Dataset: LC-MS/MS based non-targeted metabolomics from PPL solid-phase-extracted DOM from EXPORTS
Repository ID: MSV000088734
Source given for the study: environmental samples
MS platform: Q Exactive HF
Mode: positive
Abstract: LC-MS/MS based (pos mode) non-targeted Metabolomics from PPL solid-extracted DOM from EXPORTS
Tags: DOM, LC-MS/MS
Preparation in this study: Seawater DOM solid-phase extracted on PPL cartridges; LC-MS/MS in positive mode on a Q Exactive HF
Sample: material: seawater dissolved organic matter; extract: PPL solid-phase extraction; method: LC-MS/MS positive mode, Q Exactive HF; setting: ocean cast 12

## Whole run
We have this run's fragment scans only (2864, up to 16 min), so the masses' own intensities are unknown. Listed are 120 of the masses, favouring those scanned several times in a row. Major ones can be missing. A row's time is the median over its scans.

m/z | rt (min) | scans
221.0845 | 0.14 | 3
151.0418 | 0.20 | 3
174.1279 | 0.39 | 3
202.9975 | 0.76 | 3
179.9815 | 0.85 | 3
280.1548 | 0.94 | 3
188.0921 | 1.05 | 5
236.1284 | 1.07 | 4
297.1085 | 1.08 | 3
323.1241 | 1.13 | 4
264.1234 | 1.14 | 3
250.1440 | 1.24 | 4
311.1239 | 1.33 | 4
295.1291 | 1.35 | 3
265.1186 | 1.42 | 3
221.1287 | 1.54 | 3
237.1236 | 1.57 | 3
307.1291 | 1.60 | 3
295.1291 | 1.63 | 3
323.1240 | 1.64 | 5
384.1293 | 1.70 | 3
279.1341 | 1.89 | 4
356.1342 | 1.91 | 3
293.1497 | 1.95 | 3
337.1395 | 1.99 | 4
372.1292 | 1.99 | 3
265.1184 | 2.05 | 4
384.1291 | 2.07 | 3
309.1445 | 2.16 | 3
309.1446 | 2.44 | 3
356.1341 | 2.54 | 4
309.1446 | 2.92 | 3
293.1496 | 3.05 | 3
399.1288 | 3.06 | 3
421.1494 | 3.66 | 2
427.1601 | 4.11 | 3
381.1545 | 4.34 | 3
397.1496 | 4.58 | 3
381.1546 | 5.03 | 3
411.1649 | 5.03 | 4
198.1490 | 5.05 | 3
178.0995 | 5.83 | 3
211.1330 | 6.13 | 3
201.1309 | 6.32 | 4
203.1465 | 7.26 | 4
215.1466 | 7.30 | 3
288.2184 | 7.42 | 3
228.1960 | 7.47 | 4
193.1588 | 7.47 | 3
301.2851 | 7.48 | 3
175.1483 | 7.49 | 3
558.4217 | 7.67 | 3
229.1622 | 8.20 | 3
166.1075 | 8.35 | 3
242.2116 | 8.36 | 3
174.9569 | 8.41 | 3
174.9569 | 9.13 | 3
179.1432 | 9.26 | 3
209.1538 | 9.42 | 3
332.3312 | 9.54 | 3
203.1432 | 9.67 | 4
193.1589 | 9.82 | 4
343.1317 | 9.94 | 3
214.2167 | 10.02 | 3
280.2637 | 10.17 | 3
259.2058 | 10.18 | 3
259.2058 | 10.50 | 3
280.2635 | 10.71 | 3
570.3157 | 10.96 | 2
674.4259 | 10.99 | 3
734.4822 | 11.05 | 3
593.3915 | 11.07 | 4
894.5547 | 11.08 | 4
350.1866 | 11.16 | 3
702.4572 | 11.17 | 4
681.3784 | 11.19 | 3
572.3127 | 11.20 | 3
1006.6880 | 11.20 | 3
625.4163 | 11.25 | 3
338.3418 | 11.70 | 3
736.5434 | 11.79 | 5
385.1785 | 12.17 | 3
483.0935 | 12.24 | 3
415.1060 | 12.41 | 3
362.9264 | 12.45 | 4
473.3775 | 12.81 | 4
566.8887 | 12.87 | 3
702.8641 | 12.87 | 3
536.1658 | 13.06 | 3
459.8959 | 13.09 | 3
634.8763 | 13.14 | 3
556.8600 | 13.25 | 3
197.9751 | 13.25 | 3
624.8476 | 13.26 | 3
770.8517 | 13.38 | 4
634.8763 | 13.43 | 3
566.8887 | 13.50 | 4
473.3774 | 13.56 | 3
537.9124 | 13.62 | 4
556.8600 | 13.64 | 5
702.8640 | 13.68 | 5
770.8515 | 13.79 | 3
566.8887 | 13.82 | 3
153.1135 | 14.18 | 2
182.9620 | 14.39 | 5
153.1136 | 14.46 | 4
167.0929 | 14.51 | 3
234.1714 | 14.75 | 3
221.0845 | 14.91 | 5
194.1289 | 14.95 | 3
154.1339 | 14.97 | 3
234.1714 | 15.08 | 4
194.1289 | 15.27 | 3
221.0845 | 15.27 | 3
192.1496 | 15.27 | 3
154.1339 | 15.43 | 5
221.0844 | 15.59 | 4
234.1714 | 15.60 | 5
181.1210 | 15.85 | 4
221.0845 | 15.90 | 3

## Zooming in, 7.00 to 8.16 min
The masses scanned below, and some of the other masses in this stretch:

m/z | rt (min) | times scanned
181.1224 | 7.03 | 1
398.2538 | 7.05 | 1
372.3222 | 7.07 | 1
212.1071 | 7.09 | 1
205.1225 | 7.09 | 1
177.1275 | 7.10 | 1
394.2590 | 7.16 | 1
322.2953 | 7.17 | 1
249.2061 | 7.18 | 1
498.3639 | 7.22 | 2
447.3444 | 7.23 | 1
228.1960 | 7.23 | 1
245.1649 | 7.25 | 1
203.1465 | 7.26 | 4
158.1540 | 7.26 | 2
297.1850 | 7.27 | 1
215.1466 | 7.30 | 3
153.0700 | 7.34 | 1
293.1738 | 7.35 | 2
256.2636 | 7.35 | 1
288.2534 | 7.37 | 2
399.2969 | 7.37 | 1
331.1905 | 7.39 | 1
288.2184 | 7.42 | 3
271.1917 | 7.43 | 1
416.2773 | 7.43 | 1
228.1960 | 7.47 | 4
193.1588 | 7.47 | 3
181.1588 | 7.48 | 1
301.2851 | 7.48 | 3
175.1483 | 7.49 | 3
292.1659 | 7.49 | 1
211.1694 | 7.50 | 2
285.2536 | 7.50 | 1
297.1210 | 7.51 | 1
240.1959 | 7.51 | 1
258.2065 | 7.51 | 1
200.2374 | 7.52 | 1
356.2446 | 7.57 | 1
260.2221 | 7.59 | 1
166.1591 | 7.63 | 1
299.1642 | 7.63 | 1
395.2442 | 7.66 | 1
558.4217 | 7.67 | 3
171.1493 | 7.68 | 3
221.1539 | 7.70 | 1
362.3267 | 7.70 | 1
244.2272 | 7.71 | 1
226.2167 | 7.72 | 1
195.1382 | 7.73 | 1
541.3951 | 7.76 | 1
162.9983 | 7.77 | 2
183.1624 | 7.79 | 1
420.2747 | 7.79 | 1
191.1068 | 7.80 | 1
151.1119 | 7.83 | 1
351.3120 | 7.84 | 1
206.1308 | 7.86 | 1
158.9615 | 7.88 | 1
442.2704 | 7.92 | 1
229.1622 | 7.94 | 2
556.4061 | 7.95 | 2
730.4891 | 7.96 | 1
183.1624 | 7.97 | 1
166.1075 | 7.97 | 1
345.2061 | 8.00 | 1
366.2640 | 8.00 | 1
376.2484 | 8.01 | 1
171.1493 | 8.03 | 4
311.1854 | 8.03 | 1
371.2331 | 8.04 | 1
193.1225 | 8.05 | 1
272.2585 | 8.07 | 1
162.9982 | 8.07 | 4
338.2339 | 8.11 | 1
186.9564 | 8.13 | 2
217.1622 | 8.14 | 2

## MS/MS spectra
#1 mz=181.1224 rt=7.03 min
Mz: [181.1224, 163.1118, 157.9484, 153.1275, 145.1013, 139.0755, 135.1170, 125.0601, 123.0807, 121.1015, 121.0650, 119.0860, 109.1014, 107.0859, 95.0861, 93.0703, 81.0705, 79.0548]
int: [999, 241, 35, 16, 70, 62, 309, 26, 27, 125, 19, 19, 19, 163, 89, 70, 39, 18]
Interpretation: Level 2: Dihydroactinidiolide | C11H16O2 | [M+H]+ | CC1(C)CCCC2(C)OC(=O)C=C12.
Peak formulas, by exact mass: 79.0548 = C6H7+ (C5H10O2 lost); 81.0705 = C6H9+ (C5H8O2 lost); 93.0703 = C7H9+ (C4H8O2 lost); 95.0861 = C7H11+ (C4H6O2 lost); 107.0859 = C8H11+ (C3H6O2 lost); 109.1014 = C8H13+ (C3H4O2 lost); 119.0860 = C9H11+ (C2H6O2 lost); 121.0650 = C8H9O+ (C3H8O lost); 121.1015 = C9H13+ (C2H4O2 lost); 123.0807 = C8H11O+ (C3H6O lost); 125.0601 = C7H9O2+ (C4H8 lost); 135.1170 = C10H15+ (CH2O2 lost); 139.0755 = C8H11O2+ (C3H6 lost); 145.1013 = C11H13+ (2 H2O lost); 153.1275 = C10H17O+ (CO lost); 163.1118 = C11H15O+ (H2O lost); 181.1224 = C11H17O2+ precursor

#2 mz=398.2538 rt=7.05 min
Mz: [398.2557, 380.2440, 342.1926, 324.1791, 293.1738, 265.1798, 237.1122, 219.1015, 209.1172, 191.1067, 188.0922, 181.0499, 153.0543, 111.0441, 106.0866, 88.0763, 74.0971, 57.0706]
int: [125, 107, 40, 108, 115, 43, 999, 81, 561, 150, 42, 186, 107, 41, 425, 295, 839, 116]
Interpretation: Likely formula C21H35NO6 ([M+H]+, ion C21H36NO6+). (p = 0.75).
Peak formulas, by exact mass: 57.0706 = C4H9+; 74.0971 = C4H12N+; 88.0763 = C4H10NO+; 106.0866 = C4H12NO2+; 111.0441 = C6H7O2+; 153.0543 = C8H9O3+; 181.0499 = C9H9O4+; 188.0922 = C8H14NO4+; 191.1067 = C12H15O2+; 209.1172 = C12H17O3+ (C9H19NO3 lost); 237.1122 = C13H17O4+ (C8H19NO2 lost); 342.1926 = C17H28NO6+ (C4H8 lost); 380.2440 = C21H34NO5+ (H2O lost); 398.2557 = C21H36NO6+ precursor

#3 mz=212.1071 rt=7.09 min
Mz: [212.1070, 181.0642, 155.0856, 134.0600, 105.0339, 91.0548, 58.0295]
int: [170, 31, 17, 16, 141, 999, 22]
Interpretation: The ion is C14H14NO+. (p = 1.00). Likely class: Benzene and substituted derivatives.
Peak formulas, by exact mass: 91.0548 = C7H7+ (C7H7NO lost); 105.0339 = C7H5O+ (C7H9N lost); 212.1070 = C14H14NO+ precursor

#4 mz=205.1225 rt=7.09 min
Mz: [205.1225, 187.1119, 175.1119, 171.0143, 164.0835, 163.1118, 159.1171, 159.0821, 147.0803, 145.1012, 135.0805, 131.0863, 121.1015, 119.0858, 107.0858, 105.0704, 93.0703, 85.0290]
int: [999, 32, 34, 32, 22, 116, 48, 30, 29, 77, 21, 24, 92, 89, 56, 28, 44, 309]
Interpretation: The ion is C13H17O2+. (p = 1.00).
Peak formulas, by exact mass: 85.0290 = C4H5O2+ (C9H12 lost); 93.0703 = C7H9+ (C6H8O2 lost); 105.0704 = C8H9+ (C5H8O2 lost); 107.0858 = C8H11+ (C5H6O2 lost); 119.0858 = C9H11+ (C4H6O2 lost); 121.1015 = C9H13+ (C4H4O2 lost); 131.0863 = C10H11+ (C3H6O2 lost); 135.0805 = C9H11O+ (C4H6O lost); 145.1012 = C11H13+ (C2H4O2 lost); 147.0803 = C10H11O+ (C3H6O lost); 159.1171 = C12H15+ (CH2O2 lost); 163.1118 = C11H15O+ (C2H2O lost); 175.1119 = C12H15O+ (CH2O lost); 187.1119 = C13H15O+ (H2O lost); 205.1225 = C13H17O2+ precursor

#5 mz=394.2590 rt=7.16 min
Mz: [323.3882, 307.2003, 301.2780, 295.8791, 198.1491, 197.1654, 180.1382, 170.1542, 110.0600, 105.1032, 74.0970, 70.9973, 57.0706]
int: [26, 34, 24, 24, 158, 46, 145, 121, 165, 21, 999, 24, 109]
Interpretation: The ion is C22H36NO5+. (p = 0.99).
Peak formulas, by exact mass: 57.0706 = C4H9+; 74.0970 = C4H12N+; 110.0600 = C6H8NO+; 170.1542 = C10H20NO+; 180.1382 = C11H18NO+; 198.1491 = C11H20NO2+ (C11H16O3 lost)

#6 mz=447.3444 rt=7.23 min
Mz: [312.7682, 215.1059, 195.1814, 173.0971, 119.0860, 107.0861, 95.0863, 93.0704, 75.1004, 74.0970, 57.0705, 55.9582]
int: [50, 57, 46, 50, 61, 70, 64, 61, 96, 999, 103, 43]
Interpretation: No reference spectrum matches. Formula: undetermined. Fragments with one fitting formula: 119.0860 C9H11+, 107.0861 C8H11+, 95.0863 C7H11+, 93.0704 C7H9+, 74.0970 C4H12N+, 57.0705 C4H9+.

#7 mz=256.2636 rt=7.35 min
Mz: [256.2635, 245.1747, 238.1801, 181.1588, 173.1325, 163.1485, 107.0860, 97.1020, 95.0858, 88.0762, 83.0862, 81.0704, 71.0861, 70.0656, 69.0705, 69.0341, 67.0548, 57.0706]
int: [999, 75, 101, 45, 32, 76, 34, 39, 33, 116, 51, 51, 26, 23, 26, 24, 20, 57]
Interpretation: Likely formula C16H33NO ([M+H]+, ion C16H34NO+). (p = 0.75).
Peak formulas, by exact mass: 57.0706 = C4H9+ (C12H25NO lost); 67.0548 = C5H7+; 69.0341 = C4H5O+; 69.0705 = C5H9+ (C11H25NO lost); 70.0656 = C4H8N+ (C12H26O lost); 71.0861 = C5H11+ (C11H23NO lost); 81.0704 = C6H9+; 83.0862 = C6H11+ (C10H23NO lost); 88.0762 = C4H10NO+ (C12H24 lost); 95.0858 = C7H11+; 97.1020 = C7H13+ (C9H21NO lost); 107.0860 = C8H11+; 256.2635 = C16H34NO+ precursor

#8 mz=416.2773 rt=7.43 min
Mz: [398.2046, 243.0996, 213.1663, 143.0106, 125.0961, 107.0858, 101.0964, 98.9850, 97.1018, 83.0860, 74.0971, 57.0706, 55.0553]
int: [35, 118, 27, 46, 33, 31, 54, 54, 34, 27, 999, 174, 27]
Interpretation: The ion is C18H43NO7P+. (p = 0.99).
Peak formulas, by exact mass: 57.0706 = C4H9+; 98.9850 = H4O4P+; 101.0964 = C6H13O+; 143.0106 = C2H8O5P+; 243.0996 = C8H20O6P+ (C10H23NO lost)

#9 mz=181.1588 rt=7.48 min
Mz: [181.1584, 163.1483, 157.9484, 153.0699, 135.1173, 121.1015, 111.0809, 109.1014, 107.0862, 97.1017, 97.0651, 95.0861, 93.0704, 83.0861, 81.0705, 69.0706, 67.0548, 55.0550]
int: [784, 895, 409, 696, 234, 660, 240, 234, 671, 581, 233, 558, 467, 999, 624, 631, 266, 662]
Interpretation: The ion is C12H21O+. (p = 1.00).
Peak formulas, by exact mass: 55.0550 = C4H7+ (C8H14O lost); 67.0548 = C5H7+ (C7H14O lost); 69.0706 = C5H9+ (C7H12O lost); 81.0705 = C6H9+ (C6H12O lost); 83.0861 = C6H11+ (C6H10O lost); 93.0704 = C7H9+ (C5H12O lost); 95.0861 = C7H11+ (C5H10O lost); 97.0651 = C6H9O+ (C6H12 lost); 97.1017 = C7H13+ (C5H8O lost); 107.0862 = C8H11+ (C4H10O lost); 109.1014 = C8H13+ (C4H8O lost); 111.0809 = C7H11O+ (C5H10 lost); 121.1015 = C9H13+ (C3H8O lost); 135.1173 = C10H15+ (C2H6O lost); 163.1483 = C12H19+ (H2O lost); 181.1584 = C12H21O+ precursor

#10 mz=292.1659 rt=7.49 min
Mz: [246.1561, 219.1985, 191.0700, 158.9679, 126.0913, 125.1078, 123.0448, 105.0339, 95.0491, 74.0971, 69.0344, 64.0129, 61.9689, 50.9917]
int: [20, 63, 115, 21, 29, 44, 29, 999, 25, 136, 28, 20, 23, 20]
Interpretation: Likely formula C15H18N2O3 ([M+NH4]+, ion C15H22N3O3+). (p = 0.73).
Peak formulas, by exact mass: 74.0971 = C4H12N+; 105.0339 = C7H5O+ (C8H17N3O2 lost); 125.1078 = C7H13N2+ (C8H9NO3 lost)

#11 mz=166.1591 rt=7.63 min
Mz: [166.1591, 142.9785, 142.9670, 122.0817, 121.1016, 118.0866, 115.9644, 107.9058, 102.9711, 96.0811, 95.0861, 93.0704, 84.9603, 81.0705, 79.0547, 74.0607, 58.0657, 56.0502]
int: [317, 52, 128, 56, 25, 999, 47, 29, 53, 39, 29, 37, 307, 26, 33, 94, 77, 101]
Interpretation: The ion is C11H20N+. May be an in-source fragment.

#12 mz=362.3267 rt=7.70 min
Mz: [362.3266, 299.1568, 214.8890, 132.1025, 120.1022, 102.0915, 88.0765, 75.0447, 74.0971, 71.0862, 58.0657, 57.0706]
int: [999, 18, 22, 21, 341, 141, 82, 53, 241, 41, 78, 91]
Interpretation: The ion is C20H44NO4+. (p = 1.00).
Peak formulas, by exact mass: 57.0706 = C4H9+; 58.0657 = C3H8N+; 71.0862 = C5H11+; 74.0971 = C4H12N+; 75.0447 = C3H7O2+; 88.0765 = C4H10NO+; 102.0915 = C5H12NO+; 120.1022 = C5H14NO2+; 132.1025 = C6H14NO2+; 362.3266 = C20H44NO4+ precursor

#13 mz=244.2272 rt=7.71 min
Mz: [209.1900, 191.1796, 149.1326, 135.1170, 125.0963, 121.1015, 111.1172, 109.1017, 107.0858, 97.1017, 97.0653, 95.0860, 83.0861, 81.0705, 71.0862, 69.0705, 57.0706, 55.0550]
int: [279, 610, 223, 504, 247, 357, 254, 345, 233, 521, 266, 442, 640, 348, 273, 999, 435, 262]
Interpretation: Likely formula C14H29NO2 ([M+H]+, ion C14H30NO2+). (p = 0.82).
Peak formulas, by exact mass: 55.0550 = C4H7+ (C10H23NO2 lost); 57.0706 = C4H9+ (C10H21NO2 lost); 69.0705 = C5H9+ (C9H21NO2 lost); 71.0862 = C5H11+ (C9H19NO2 lost); 81.0705 = C6H9+; 83.0861 = C6H11+ (C8H19NO2 lost); 95.0860 = C7H11+; 97.0653 = C6H9O+; 97.1017 = C7H13+ (C7H17NO2 lost); 107.0858 = C8H11+; 109.1017 = C8H13+; 111.1172 = C8H15+ (C6H15NO2 lost); 121.1015 = C9H13+; 125.0963 = C8H13O+; 149.1326 = C11H17+; 191.1796 = C14H23+ (2 H2O + NH3 lost); 209.1900 = C14H25O+ (H2O + NH3 lost)

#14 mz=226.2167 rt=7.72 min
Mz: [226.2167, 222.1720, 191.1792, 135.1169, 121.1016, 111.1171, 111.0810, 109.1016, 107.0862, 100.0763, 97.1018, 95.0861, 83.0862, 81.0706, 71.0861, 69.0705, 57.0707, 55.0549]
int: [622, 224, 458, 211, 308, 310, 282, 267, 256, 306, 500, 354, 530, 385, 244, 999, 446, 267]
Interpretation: Appears at about the same time as scan 13, and the two masses fit one molecule, C14H29NO2, as [M+H]+ there and [M+H-H2O]+ here. So this ion is probably C14H28NO+.
Peak formulas, by exact mass: 55.0549 = C4H7+ (C10H21NO lost); 57.0707 = C4H9+ (C10H19NO lost); 69.0705 = C5H9+ (C9H19NO lost); 71.0861 = C5H11+ (C9H17NO lost); 81.0706 = C6H9+ (C8H19NO lost); 83.0862 = C6H11+ (C8H17NO lost); 95.0861 = C7H11+ (C7H17NO lost); 97.1018 = C7H13+ (C7H15NO lost); 100.0763 = C5H10NO+ (C9H18 lost); 107.0862 = C8H11+; 109.1016 = C8H13+ (C6H15NO lost); 111.0810 = C7H11O+ (C7H17N lost); 111.1171 = C8H15+ (C6H13NO lost); 121.1016 = C9H13+; 191.1792 = C14H23+ (H2O + NH3 lost); 226.2167 = C14H28NO+ precursor

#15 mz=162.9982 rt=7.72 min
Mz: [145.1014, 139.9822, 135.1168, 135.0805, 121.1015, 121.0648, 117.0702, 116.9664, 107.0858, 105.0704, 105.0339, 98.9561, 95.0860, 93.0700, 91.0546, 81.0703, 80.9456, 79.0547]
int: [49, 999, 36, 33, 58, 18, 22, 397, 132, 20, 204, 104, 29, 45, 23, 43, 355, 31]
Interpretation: Likely inorganic or metal-containing ion. A better scan would help confirm this. (p = 0.78)

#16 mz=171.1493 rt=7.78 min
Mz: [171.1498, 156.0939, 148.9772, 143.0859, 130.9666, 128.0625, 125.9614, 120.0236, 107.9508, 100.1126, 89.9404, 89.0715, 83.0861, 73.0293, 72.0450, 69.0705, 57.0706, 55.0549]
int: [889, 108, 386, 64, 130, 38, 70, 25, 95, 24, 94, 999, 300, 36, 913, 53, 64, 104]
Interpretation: Likely formula C9H18N2O ([M+H]+, ion C9H19N2O+). (p = 0.88).
Ranked candidates for C9H18N2O [M+H]+: 3-Cyclohexyl-1,1-dimethylurea, CN(C)C(=O)NC1CCCCC1 0.49; other 0.51
Peak formulas, by exact mass: 55.0549 = C4H7+ (C5H12N2O lost); 57.0706 = C4H9+ (C5H10N2O lost); 69.0705 = C5H9+ (C4H10N2O lost); 72.0450 = C3H6NO+ (C6H13N lost); 83.0861 = C6H11+ (C3H8N2O lost); 89.0715 = C3H9N2O+ (C6H10 lost); 171.1498 = C9H19N2O+ precursor

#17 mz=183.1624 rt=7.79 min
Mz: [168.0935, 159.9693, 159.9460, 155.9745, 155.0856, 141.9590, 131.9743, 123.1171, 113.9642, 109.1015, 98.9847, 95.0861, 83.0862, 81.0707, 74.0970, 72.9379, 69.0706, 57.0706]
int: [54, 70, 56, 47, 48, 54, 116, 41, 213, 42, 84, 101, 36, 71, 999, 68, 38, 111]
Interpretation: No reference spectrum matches. Formula: undetermined. Fragments with one fitting formula: 74.0970 C4H12N+.

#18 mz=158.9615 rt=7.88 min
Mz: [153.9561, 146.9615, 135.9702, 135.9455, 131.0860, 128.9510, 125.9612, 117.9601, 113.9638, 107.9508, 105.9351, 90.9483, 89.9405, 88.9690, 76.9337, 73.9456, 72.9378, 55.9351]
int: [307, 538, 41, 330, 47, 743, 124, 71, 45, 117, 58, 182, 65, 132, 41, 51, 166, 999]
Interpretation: Likely salt cluster ion. (p = 0.80)

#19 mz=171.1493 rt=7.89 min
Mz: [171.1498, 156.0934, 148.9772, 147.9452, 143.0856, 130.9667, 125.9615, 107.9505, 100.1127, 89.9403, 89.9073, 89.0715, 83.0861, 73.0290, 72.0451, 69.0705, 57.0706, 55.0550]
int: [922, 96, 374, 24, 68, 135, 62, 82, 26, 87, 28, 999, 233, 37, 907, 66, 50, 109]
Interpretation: Likely formula C9H18N2O ([M+H]+, ion C9H19N2O+). (p = 0.88).
Ranked candidates for C9H18N2O [M+H]+: 3-Cyclohexyl-1,1-dimethylurea, CN(C)C(=O)NC1CCCCC1 0.49; other 0.51
Peak formulas, by exact mass: 55.0550 = C4H7+ (C5H12N2O lost); 57.0706 = C4H9+ (C5H10N2O lost); 69.0705 = C5H9+ (C4H10N2O lost); 72.0451 = C3H6NO+ (C6H13N lost); 83.0861 = C6H11+ (C3H8N2O lost); 89.0715 = C3H9N2O+ (C6H10 lost); 171.1498 = C9H19N2O+ precursor

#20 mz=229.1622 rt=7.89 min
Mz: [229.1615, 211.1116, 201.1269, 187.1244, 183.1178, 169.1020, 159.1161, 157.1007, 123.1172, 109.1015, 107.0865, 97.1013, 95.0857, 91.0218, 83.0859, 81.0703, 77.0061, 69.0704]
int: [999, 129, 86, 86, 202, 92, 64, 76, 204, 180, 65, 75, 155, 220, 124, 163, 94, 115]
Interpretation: Tentative composition C13H25OS+. (p = 0.51).
Peak formulas, by exact mass: 69.0704 = C5H9+ (C8H16OS lost); 77.0061 = C2H5OS+ (C11H20 lost); 81.0703 = C6H9+ (C7H16OS lost); 83.0859 = C6H11+ (C7H14OS lost); 91.0218 = C3H7OS+ (C10H18 lost); 95.0857 = C7H11+ (C6H14OS lost); 97.1013 = C7H13+ (C6H12OS lost); 107.0865 = C8H11+; 109.1015 = C8H13+ (C5H12OS lost); 123.1172 = C9H15+ (C4H10OS lost); 229.1615 = C13H25OS+ precursor

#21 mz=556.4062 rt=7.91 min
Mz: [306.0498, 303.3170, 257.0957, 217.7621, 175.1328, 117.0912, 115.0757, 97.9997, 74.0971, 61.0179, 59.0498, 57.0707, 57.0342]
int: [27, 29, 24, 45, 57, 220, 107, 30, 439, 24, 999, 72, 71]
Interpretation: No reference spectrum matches. Formula: undetermined. Fragments with one fitting formula: 117.0912 C6H13O2+, 115.0757 C6H11O2+, 74.0971 C4H12N+, 59.0498 C3H7O+.

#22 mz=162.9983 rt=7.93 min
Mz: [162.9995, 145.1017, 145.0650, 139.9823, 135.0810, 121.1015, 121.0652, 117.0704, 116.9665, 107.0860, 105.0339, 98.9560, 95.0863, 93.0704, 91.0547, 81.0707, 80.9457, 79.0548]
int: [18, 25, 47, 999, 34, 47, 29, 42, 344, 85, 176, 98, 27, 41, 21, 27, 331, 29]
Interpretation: Likely inorganic or metal-containing ion. A better scan would help confirm this. (p = 0.78)

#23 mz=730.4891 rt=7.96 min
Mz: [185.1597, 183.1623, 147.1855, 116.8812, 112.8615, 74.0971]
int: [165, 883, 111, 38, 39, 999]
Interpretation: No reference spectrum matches. Ranked ion formulas (unconfirmed): C42H68NO9+ 0.42. Fragments with one fitting formula: 74.0971 C4H12N+.

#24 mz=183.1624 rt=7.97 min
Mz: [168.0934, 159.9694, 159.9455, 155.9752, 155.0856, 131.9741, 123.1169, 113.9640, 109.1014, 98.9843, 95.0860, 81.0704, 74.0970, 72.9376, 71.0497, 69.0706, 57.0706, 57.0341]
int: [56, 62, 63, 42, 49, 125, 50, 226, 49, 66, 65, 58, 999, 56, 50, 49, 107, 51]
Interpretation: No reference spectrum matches. Formula: undetermined. Fragments with one fitting formula: 123.1169 C9H15+, 74.0970 C4H12N+.

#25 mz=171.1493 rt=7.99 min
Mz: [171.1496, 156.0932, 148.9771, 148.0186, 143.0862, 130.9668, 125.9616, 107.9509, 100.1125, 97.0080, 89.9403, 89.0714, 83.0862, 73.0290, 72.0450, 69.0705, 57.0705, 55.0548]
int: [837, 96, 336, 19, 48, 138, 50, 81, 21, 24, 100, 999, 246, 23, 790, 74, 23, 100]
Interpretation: Likely formula C9H18N2O ([M+H]+, ion C9H19N2O+). (p = 0.88).
Ranked candidates for C9H18N2O [M+H]+: 3-Cyclohexyl-1,1-dimethylurea, CN(C)C(=O)NC1CCCCC1 0.49; other 0.51
Peak formulas, by exact mass: 55.0548 = C4H7+ (C5H12N2O lost); 69.0705 = C5H9+ (C4H10N2O lost); 72.0450 = C3H6NO+ (C6H13N lost); 83.0862 = C6H11+ (C3H8N2O lost); 89.0714 = C3H9N2O+ (C6H10 lost); 171.1496 = C9H19N2O+ precursor

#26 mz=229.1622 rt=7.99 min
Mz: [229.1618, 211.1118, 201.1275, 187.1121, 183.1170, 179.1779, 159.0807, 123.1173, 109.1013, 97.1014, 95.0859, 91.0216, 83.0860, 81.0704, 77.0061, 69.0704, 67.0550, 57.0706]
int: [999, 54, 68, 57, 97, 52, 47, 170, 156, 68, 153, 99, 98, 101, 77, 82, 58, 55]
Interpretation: Tentative composition C13H25OS+. (p = 0.56).
Peak formulas, by exact mass: 57.0706 = C4H9+ (C9H16OS lost); 67.0550 = C5H7+ (C8H18OS lost); 69.0704 = C5H9+ (C8H16OS lost); 77.0061 = C2H5OS+ (C11H20 lost); 81.0704 = C6H9+ (C7H16OS lost); 83.0860 = C6H11+ (C7H14OS lost); 91.0216 = C3H7OS+ (C10H18 lost); 95.0859 = C7H11+ (C6H14OS lost); 97.1014 = C7H13+ (C6H12OS lost); 109.1013 = C8H13+ (C5H12OS lost); 123.1173 = C9H15+ (C4H10OS lost); 229.1618 = C13H25OS+ precursor

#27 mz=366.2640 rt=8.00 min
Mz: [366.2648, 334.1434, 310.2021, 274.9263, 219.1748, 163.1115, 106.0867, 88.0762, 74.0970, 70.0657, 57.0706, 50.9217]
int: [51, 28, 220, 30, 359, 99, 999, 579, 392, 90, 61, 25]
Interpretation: Likely formula C21H35NO4 ([M+H]+, ion C21H36NO4+). (p = 1.00).
Ranked candidates for C21H35NO4 [M+H]+: CC(C)(C)c1cc(CCC(=O)N(CCO)CCO)cc(C(C)(C)C)c1O 0.45; other 0.55
Peak formulas, by exact mass: 57.0706 = C4H9+; 70.0657 = C4H8N+; 74.0970 = C4H12N+; 88.0762 = C4H10NO+; 106.0867 = C4H12NO2+; 163.1115 = C11H15O+; 219.1748 = C15H23O+ (C6H13NO3 lost); 310.2021 = C17H28NO4+ (C4H8 lost); 366.2648 = C21H36NO4+ precursor

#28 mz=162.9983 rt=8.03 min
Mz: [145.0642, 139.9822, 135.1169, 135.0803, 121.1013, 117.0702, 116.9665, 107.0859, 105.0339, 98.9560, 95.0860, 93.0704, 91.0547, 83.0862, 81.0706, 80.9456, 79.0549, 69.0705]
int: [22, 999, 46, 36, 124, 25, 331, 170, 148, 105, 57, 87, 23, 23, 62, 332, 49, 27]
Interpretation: Likely inorganic or metal-containing ion. A better scan would help confirm this. (p = 0.78)

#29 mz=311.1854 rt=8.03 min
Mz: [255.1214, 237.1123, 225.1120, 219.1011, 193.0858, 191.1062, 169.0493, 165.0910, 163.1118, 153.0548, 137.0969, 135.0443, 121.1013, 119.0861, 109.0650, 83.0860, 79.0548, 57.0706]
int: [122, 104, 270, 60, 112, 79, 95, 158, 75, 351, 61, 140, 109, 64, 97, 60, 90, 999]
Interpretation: Likely formula C17H26O5 ([M+H]+, ion C17H27O5+). (p = 0.82).
Peak formulas, by exact mass: 57.0706 = C4H9+; 79.0548 = C6H7+; 83.0860 = C6H11+; 109.0650 = C7H9O+; 119.0861 = C9H11+ (C8H16O5 lost); 121.1013 = C9H13+ (C8H14O5 lost); 135.0443 = C8H7O2+ (C9H20O3 lost); 137.0969 = C9H13O+ (C8H14O4 lost); 153.0548 = C8H9O3+ (C9H18O2 lost); 163.1118 = C11H15O+ (C6H12O4 lost); 165.0910 = C10H13O2+ (C7H14O3 lost); 169.0493 = C8H9O4+ (C9H18O lost); 193.0858 = C11H13O3+ (C6H14O2 lost); 225.1120 = C12H17O4+ (C5H10O lost); 237.1123 = C13H17O4+ (C4H10O lost)

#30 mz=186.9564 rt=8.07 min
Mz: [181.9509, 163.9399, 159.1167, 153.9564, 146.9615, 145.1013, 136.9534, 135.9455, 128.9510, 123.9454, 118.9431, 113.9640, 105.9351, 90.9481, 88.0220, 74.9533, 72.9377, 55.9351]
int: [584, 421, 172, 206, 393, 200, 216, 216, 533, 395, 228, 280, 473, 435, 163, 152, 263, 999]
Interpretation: Likely inorganic or metal-containing ion. (p = 0.80)

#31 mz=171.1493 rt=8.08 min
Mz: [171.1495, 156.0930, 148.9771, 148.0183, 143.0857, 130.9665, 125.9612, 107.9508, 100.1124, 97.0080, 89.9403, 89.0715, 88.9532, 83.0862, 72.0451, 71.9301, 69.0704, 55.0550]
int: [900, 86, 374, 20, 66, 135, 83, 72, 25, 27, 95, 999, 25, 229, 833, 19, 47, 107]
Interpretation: Likely formula C9H18N2O ([M+H]+, ion C9H19N2O+). (p = 0.89).
Ranked candidates for C9H18N2O [M+H]+: 3-Cyclohexyl-1,1-dimethylurea, CN(C)C(=O)NC1CCCCC1 0.50; other 0.50
Peak formulas, by exact mass: 55.0550 = C4H7+ (C5H12N2O lost); 69.0704 = C5H9+ (C4H10N2O lost); 72.0451 = C3H6NO+ (C6H13N lost); 83.0862 = C6H11+ (C3H8N2O lost); 89.0715 = C3H9N2O+ (C6H10 lost); 171.1495 = C9H19N2O+ precursor

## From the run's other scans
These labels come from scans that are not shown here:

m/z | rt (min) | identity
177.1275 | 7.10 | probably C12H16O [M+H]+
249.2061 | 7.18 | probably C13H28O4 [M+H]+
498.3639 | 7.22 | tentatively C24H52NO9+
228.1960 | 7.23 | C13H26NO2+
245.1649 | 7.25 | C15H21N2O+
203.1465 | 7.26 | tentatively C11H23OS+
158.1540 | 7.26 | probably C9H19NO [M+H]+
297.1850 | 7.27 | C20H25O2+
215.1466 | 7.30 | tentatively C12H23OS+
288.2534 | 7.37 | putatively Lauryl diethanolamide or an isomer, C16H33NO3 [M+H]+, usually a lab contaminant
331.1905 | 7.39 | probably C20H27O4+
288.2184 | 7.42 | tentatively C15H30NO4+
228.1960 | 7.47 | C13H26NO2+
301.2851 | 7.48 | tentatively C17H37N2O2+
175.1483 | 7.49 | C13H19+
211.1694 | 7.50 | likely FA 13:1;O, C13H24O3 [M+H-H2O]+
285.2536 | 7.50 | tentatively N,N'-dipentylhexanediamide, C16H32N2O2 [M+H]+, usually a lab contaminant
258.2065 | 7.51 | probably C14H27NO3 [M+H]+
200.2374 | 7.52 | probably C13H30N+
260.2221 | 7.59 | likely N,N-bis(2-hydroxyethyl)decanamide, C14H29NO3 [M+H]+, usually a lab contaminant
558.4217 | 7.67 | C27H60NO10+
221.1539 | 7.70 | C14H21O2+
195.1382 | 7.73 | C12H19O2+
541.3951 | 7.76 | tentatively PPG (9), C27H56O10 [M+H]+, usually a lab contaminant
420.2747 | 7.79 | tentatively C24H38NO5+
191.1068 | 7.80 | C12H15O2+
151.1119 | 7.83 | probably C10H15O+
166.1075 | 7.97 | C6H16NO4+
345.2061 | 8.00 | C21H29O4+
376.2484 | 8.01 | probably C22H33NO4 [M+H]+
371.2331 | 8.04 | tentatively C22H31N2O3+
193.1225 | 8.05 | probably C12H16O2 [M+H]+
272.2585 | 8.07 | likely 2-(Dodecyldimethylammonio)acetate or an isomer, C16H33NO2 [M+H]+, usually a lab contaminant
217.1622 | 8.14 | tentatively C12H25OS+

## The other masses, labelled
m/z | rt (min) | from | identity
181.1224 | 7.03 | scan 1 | putatively Dihydroactinidiolide, C11H16O2 [M+H]+
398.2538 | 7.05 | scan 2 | probably C21H35NO6 [M+H]+
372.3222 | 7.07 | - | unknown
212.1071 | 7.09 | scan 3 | C14H14NO+
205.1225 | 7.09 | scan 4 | C13H17O2+
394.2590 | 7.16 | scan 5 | C22H36NO5+
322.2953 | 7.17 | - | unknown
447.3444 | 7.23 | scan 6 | unknown
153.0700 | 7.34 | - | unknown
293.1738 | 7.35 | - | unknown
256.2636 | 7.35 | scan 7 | probably C16H33NO [M+H]+
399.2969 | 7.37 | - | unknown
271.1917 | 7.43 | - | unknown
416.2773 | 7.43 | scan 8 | C18H43NO7P+
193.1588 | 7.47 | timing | probably [M+H-2H2O]+ of the molecule that gives 211.1694 (likely FA 13:1;O)
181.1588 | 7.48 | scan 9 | C12H21O+
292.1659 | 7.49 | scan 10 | probably C15H18N2O3 [M+NH4]+
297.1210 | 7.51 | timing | probably [M+Na]+ of the molecule that gives 292.1659 (C15H18N2O3)
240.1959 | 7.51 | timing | probably [M+H-H2O]+ of the molecule that gives 258.2065 (C14H27NO3)
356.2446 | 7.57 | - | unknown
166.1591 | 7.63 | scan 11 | probably C11H20N+
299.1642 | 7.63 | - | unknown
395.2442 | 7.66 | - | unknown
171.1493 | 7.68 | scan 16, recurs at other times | probably C9H18N2O [M+H]+ (perhaps background, or a peak's tail)
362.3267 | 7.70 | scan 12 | C20H44NO4+
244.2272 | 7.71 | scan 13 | probably C14H29NO2 [M+H]+
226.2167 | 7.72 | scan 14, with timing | probably [M+H-H2O]+ of the molecule that gives 244.2272 (C14H29NO2)
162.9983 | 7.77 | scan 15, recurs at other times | probably an inorganic or metal-containing ion (perhaps background, or a peak's tail)
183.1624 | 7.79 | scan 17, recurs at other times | unknown (perhaps background, or a peak's tail)
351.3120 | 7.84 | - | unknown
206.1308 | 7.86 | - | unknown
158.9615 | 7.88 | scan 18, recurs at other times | probably a salt cluster ion (perhaps background, or a peak's tail)
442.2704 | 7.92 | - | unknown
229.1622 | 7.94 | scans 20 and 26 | tentatively C13H25OS+
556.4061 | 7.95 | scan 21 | unknown
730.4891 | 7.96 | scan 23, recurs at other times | unknown (perhaps background, or a peak's tail)
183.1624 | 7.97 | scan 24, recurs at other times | unknown (perhaps background, or a peak's tail)
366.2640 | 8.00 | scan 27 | probably C21H35NO4 [M+H]+
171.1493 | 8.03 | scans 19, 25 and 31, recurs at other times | probably C9H18N2O [M+H]+ (perhaps background, or a peak's tail)
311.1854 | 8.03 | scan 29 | probably C17H26O5 [M+H]+
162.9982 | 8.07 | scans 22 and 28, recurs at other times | probably an inorganic or metal-containing ion (perhaps background, or a peak's tail)
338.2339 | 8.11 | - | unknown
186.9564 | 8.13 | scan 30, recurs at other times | probably an inorganic or metal-containing ion (perhaps background, or a peak's tail)

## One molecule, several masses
- At 7.49 min, 2 masses probably come from one molecule, C15H18N2O3: 292.1659 [M+NH4]+ and 297.1210 [M+Na]+.
- At 7.50 min, 2 masses probably come from one molecule, likely FA 13:1;O (C13H24O3): 211.1694 [M+H-H2O]+ and 193.1588 [M+H-2H2O]+.
- At 7.51 min, 2 masses probably come from one molecule, C14H27NO3: 258.2065 [M+H]+ and 240.1959 [M+H-H2O]+.
- At 7.71 min, 2 masses probably come from one molecule, C14H29NO2: 244.2272 [M+H]+ and 226.2167 [M+H-H2O]+.